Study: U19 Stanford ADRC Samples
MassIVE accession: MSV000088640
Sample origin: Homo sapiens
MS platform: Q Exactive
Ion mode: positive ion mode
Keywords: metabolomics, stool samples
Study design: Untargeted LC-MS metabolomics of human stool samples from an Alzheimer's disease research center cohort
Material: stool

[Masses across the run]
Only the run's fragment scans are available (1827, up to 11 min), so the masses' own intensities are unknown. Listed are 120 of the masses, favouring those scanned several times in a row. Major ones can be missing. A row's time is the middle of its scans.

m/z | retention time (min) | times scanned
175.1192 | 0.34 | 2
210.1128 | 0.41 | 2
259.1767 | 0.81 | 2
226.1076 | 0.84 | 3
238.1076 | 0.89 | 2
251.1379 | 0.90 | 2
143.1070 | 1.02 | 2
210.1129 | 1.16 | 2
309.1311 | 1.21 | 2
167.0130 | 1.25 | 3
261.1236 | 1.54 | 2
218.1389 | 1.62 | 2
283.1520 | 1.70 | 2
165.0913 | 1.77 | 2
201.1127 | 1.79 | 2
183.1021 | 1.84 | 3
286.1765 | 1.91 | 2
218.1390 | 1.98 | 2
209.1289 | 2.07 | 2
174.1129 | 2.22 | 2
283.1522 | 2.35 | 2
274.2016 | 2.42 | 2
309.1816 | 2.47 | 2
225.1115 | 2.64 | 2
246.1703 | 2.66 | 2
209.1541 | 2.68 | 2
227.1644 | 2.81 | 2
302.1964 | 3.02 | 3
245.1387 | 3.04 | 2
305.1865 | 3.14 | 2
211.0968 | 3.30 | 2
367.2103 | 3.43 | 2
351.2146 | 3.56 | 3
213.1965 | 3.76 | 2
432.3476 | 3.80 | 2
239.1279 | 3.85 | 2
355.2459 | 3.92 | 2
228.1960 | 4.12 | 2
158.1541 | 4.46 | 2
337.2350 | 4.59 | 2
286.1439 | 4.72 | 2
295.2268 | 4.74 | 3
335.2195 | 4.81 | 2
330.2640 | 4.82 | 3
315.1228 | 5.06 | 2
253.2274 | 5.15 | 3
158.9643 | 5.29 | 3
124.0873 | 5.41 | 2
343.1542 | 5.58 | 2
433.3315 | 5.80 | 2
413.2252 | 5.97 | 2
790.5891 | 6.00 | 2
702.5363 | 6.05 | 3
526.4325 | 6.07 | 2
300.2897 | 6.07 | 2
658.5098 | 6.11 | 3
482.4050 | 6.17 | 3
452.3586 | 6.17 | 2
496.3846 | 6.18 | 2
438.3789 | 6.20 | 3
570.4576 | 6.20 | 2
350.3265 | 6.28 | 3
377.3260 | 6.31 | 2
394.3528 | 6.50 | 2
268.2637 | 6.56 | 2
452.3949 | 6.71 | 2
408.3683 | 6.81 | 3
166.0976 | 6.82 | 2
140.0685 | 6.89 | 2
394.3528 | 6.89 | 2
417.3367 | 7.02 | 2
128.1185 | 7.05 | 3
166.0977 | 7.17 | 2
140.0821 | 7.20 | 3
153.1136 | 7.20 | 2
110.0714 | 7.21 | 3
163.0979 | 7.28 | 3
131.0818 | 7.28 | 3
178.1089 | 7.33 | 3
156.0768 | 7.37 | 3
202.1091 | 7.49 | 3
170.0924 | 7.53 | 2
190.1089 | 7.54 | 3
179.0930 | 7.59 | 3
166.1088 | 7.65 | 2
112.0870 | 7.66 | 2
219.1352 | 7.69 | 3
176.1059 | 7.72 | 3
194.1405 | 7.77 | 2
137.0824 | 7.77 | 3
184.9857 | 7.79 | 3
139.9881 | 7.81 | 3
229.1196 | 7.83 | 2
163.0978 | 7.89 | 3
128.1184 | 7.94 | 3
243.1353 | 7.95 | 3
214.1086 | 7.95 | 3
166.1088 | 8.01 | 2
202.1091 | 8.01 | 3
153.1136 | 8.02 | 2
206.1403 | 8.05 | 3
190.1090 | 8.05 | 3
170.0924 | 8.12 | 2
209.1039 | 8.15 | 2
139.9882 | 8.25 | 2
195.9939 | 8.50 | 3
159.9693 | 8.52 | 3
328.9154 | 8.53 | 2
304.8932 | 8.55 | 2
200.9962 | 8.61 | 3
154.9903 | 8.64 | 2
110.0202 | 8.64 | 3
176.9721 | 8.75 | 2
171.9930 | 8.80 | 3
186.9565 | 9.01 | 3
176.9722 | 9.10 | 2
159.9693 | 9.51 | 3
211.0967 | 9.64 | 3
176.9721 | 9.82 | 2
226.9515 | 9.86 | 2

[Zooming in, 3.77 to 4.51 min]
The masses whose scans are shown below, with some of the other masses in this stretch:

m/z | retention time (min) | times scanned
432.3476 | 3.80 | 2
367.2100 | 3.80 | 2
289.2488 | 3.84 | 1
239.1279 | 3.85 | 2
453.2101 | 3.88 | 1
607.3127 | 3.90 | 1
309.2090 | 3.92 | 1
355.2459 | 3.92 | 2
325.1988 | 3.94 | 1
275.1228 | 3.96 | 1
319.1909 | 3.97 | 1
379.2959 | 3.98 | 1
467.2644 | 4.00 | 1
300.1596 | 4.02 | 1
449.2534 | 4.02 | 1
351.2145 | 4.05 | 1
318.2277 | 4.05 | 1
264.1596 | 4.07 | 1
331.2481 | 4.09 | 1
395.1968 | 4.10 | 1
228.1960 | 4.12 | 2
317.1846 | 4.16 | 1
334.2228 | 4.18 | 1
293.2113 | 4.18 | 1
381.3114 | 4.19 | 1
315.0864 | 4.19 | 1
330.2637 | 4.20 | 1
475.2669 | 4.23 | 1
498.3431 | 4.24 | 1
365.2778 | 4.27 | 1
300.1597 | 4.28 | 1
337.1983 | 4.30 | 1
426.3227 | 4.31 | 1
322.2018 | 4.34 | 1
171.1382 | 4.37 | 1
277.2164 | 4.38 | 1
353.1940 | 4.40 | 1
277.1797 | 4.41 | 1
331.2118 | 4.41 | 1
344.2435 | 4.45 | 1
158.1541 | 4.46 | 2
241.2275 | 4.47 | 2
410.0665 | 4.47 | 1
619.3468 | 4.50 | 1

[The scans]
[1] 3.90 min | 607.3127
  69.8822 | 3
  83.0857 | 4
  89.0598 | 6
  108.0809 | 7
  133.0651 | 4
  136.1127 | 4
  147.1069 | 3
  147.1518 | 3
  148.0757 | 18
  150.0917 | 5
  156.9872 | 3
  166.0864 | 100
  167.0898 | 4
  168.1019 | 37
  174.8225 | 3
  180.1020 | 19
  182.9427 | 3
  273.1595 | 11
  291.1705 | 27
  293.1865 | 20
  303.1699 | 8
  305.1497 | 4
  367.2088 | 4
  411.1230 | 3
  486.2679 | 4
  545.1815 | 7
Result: Fragment formulas: 291.1705 C16H23N2O3+, 168.1019 C9H14NO2+, 166.0864 C9H12NO2+. Ion C33H43N4O7+, likely [M+H]+ of C33H42N4O7; structure open. Estimated probability 0.90. Class: Tetrapyrroles and derivatives.

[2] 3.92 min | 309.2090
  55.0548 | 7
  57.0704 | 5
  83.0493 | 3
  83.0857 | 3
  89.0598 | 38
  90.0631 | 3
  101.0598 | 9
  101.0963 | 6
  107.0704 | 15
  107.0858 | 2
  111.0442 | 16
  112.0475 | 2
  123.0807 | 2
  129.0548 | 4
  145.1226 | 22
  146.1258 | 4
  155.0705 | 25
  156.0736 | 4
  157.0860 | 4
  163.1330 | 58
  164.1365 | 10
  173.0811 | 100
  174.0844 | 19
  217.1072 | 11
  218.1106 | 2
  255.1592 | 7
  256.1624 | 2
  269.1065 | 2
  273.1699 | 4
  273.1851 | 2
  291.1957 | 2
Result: By mass alone: 163.1330 C8H19O3+, 145.1226 C8H17O2+, 107.0704 C4H11O3+, 101.0598 C5H9O2+, 89.0598 C4H9O2+. Formula: undetermined. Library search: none.

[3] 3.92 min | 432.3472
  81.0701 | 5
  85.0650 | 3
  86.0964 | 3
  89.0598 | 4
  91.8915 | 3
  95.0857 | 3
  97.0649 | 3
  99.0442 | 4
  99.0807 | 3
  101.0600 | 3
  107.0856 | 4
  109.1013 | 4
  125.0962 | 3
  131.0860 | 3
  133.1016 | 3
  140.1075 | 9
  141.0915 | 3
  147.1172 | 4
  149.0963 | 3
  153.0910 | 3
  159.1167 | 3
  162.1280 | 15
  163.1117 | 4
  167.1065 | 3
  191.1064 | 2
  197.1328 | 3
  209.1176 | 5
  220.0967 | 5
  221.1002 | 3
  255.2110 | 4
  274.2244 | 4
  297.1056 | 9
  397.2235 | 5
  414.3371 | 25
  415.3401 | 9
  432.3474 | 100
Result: Assigned product ions: 414.3371 C27H44NO2+, 162.1280 C11H16N+. Ion C27H46NO3+, likely [M+H]+ of C27H45NO3; structure open. Estimated probability 0.85. Class: Steroids and steroid derivatives.
Chance of each structure for C27H45NO3 [M+H]+: Peimine, CC1CCC2N(C1)CC1C3CC4C(CC(O)C5CC(O)CCC54C)C3CCC1C2(C)O, p=0.07; CC1CNC2(CC1O)OC1CC3C4CCC5CC(O)CCC5(C)C4CCC3(C)C1C2C, p=0.05; CC1CCC2C(C)C3CCC4(O)C(CC5C4CC(O)C4CC(O)CCC45C)C3CN2C1, p=0.03; not listed, p=0.85

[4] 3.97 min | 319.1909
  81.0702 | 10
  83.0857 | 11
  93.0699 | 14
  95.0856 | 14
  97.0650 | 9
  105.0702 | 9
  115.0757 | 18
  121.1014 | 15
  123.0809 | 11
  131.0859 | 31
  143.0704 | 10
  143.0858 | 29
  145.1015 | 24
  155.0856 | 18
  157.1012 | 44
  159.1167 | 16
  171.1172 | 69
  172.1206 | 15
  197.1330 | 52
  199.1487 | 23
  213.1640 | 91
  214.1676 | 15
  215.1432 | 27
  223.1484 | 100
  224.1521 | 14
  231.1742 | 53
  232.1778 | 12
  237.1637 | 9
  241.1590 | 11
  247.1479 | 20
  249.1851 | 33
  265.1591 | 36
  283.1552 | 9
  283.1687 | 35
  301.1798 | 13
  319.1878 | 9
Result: Assigned ions: 231.1742 C16H23O+, 223.1484 C17H19+, 213.1640 C16H21+, 197.1330 C15H17+, 171.1172 C13H15+, 157.1012 C12H13+. Composition C19H27O4+; not identified further. Estimated probability 1.00.

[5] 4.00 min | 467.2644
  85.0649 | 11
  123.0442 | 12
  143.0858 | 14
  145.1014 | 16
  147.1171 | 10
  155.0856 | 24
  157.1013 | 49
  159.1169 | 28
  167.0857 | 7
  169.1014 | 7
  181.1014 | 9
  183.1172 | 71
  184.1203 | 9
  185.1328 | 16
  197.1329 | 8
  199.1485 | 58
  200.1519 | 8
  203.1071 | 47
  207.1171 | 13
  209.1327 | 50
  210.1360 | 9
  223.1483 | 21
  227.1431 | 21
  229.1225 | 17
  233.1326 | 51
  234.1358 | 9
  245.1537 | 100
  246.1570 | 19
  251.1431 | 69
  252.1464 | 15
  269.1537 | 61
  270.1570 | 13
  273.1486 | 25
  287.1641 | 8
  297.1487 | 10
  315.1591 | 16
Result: Assigned ions: 251.1431 C18H19O+, 245.1537 C16H21O2+, 199.1485 C15H19+, 183.1172 C14H15+. Ion C25H39O8+, likely [M+H]+ of C25H38O8; structure open. Estimated probability 0.96.

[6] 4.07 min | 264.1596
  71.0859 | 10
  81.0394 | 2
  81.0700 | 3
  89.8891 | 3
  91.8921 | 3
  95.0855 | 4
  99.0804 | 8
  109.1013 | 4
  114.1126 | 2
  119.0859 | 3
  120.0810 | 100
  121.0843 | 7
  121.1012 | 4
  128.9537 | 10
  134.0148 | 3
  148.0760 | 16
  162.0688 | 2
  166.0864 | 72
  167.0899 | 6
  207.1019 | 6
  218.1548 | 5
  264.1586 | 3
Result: Characteristic ions: 120.0810 phenylalanine immonium. Phe-C6:0, C15H21NO3, [M+H]+, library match (level 2). SMILES c1(CC(NC(=O)CCCCC)C(=O)O)ccccc1

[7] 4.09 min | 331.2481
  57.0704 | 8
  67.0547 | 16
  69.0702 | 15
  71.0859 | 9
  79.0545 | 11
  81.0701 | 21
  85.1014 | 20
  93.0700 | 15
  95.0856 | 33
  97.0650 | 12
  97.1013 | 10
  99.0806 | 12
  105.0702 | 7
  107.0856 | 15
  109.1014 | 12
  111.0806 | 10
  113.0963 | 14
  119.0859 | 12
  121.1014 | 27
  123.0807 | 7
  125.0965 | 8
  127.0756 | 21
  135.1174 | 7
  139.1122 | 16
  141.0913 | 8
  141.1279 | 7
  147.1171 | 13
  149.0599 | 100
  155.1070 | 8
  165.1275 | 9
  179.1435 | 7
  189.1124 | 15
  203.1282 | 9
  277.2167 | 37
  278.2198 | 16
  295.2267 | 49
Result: Fragments: 295.2267 C18H31O3+, 149.0599 C9H9O2+. Ion C18H35O5+, likely [M+H]+ of C18H34O5; structure open. Estimated probability 0.93.

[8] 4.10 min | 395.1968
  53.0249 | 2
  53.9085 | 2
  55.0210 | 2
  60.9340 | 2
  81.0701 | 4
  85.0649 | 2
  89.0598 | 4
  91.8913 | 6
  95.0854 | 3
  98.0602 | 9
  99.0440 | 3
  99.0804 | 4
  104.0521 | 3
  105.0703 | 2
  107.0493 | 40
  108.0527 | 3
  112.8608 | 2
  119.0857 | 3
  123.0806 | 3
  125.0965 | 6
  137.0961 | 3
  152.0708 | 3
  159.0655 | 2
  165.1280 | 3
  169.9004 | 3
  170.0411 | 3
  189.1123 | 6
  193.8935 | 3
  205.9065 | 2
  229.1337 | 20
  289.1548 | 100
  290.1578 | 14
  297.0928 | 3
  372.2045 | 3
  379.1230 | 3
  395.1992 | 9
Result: Assigned product ions: 289.1548 C16H21N2O3+, 107.0493 C7H7O+. Ion C23H27N2O4+, likely [M+H]+ of C23H26N2O4; structure open. Estimated probability 0.93.

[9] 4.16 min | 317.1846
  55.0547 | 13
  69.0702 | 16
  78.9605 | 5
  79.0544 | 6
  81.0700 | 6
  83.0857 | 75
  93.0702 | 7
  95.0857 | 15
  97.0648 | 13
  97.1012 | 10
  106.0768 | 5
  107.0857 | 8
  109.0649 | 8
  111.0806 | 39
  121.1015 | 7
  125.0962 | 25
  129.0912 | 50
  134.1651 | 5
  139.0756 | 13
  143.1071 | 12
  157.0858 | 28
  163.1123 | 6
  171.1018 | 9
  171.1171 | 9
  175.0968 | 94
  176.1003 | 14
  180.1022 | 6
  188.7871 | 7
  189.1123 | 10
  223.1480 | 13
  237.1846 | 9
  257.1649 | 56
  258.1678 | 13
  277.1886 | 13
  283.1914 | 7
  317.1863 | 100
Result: Ion formula probably C18H25N2O3+. A better scan would help confirm this. Estimated probability 0.53.

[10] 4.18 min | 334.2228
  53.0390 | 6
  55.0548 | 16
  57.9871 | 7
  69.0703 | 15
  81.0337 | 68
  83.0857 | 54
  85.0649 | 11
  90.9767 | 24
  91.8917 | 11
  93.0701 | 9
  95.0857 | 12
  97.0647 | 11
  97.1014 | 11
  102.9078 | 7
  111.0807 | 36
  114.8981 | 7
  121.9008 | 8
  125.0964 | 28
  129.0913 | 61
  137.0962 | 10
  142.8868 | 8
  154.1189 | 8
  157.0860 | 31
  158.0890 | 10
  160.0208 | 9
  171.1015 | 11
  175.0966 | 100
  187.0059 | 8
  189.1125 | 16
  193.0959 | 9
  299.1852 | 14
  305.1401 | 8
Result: Ion C16H32NO6+, likely [M+NH4]+ of C16H28O6; structure open. Estimated probability 0.93.

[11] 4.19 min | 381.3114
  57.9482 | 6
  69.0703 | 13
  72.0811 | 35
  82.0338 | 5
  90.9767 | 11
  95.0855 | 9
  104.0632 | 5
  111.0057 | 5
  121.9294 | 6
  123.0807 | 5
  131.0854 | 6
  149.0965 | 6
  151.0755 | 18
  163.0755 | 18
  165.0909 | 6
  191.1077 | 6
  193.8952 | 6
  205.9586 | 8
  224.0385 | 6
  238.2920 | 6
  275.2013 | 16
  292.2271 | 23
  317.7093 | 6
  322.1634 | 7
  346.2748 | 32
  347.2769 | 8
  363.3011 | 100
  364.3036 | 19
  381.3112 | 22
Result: Peaks explained: 363.3011 C22H39N2O2+, 346.2748 C22H36NO2+, 292.2271 C18H30NO2+, 72.0811 C4H10N+. Ion C22H41N2O3+, likely [M+H]+ of C22H40N2O3; structure open. Estimated probability 0.91.

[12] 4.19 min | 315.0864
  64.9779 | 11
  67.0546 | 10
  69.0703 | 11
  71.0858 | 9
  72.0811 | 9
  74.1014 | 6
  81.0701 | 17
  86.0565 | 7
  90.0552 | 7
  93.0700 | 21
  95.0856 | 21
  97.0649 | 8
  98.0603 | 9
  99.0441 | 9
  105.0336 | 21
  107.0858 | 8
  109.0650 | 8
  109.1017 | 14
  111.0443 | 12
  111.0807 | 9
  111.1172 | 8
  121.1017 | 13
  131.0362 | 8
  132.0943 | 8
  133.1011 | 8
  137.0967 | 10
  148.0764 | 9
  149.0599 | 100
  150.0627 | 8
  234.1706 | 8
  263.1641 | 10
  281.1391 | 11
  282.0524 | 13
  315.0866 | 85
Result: Assigned ions: 149.0599 C9H9O2+, 93.0700 C7H9+. Ion C17H15O6+, likely [M+H]+ of C17H14O6; structure open. Estimated probability 0.87.

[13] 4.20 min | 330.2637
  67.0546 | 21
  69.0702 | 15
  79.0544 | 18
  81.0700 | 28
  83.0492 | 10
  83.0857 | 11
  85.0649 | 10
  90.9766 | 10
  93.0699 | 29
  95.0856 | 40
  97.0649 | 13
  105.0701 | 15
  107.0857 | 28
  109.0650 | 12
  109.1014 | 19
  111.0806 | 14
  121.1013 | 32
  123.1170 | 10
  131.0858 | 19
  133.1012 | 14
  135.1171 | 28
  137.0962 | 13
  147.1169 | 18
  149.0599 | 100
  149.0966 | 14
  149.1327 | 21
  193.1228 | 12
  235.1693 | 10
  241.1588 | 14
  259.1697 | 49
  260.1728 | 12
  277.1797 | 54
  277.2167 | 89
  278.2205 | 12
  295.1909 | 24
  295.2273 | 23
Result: Losses from the precursor: H2O + NH3 to 295.2273. Assigned ions: 277.2167 C18H29O2+, 149.0599 C9H9O2+, 95.0856 C7H11+. Ion C18H36NO4+, likely [M+NH4]+ of C18H32O4; structure open. Estimated probability 0.82.

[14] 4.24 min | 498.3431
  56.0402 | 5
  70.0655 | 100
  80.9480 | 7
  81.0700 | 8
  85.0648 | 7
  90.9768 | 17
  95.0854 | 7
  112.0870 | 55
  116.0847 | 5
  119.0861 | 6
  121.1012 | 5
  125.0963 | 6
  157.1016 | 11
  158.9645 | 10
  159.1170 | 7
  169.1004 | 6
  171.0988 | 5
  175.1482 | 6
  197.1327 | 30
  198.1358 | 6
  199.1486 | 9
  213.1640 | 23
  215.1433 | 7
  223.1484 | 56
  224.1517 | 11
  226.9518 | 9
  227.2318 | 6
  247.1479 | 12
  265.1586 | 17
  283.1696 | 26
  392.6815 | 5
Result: Composition C27H48NO7+; not identified further. A better scan would help confirm this. Estimated probability 0.92.

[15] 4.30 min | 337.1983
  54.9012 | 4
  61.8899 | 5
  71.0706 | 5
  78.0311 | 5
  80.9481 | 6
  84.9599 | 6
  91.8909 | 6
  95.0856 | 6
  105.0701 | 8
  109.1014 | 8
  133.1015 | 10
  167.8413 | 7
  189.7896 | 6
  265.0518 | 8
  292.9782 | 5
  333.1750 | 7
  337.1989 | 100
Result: Composition C17H30NaO5+; not identified further. Another ion of the same compound would help confirm this.

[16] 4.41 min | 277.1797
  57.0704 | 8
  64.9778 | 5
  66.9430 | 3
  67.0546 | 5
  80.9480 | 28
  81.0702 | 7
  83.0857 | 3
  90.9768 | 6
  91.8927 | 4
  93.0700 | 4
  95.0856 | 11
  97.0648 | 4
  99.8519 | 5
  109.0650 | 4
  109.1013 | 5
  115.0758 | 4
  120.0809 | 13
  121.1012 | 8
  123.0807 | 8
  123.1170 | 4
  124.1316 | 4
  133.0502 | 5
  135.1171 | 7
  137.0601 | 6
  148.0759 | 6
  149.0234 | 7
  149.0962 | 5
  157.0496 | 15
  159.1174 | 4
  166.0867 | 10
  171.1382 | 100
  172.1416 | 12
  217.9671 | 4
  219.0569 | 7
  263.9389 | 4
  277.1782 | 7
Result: By mass alone: 171.1382 C10H19O2+, 123.0807 C8H11O+, 121.1012 C9H13+, 95.0856 C7H11+, 57.0704 C4H9+. Formula candidates: C17H25O3+ 0.15. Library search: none.

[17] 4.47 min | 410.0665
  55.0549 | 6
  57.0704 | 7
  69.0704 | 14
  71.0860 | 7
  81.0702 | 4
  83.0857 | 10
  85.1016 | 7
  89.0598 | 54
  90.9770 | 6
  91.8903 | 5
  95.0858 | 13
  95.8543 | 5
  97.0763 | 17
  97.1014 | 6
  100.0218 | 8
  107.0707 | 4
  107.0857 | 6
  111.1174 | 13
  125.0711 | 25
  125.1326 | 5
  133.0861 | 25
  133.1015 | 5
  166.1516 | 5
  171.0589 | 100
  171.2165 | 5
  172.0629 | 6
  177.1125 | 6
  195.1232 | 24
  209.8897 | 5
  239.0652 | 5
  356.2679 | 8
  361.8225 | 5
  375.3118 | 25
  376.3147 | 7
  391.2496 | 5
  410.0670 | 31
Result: By mass alone: 133.0861 C6H13O3+, 125.0711 C6H9N2O+, 97.0763 C5H9N2+, 89.0598 C4H9O2+, 69.0704 C5H9+. Formula candidates: C16H16N3O8S+ 0.10. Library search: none.

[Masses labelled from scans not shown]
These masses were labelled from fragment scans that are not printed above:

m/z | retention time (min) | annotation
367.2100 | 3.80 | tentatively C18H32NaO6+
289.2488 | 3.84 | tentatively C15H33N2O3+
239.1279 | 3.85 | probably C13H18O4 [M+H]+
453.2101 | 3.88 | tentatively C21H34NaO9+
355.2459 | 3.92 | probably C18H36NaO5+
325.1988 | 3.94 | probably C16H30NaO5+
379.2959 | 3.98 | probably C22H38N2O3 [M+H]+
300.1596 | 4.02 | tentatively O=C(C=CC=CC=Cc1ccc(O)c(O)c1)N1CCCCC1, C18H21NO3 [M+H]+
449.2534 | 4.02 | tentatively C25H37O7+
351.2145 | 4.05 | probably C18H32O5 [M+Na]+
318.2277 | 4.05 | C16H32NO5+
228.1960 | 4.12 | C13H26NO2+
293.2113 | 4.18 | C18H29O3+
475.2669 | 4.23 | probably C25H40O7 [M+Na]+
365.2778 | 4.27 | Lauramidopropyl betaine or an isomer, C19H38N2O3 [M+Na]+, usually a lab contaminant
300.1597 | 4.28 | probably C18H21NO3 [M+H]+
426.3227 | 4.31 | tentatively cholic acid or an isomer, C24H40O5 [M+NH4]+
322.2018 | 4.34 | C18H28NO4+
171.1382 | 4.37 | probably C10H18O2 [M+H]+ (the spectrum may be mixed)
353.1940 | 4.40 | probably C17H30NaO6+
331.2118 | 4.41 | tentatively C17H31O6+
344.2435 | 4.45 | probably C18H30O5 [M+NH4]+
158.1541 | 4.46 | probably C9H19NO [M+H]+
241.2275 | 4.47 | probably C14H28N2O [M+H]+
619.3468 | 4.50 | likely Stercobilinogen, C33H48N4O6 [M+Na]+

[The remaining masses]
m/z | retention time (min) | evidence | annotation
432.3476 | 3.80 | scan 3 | probably C27H45NO3 [M+H]+
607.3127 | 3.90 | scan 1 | probably C33H42N4O7 [M+H]+
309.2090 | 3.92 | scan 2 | unknown
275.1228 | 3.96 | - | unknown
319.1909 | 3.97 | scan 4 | C19H27O4+
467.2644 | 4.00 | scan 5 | probably C25H38O8 [M+H]+
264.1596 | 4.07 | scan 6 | putatively Phe-C6:0, C15H21NO3 [M+H]+
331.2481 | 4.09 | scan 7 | probably C18H34O5 [M+H]+
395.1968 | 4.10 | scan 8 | probably C23H26N2O4 [M+H]+
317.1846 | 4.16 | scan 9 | tentatively C18H25N2O3+
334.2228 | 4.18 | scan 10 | probably C16H28O6 [M+NH4]+
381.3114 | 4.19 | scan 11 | probably C22H40N2O3 [M+H]+
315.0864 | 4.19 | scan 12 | probably C17H14O6 [M+H]+
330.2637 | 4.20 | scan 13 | probably C18H32O4 [M+NH4]+
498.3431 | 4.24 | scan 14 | probably C27H48NO7+
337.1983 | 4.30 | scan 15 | probably C17H30NaO5+
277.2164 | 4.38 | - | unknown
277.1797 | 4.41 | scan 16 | unknown
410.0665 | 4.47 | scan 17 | unknown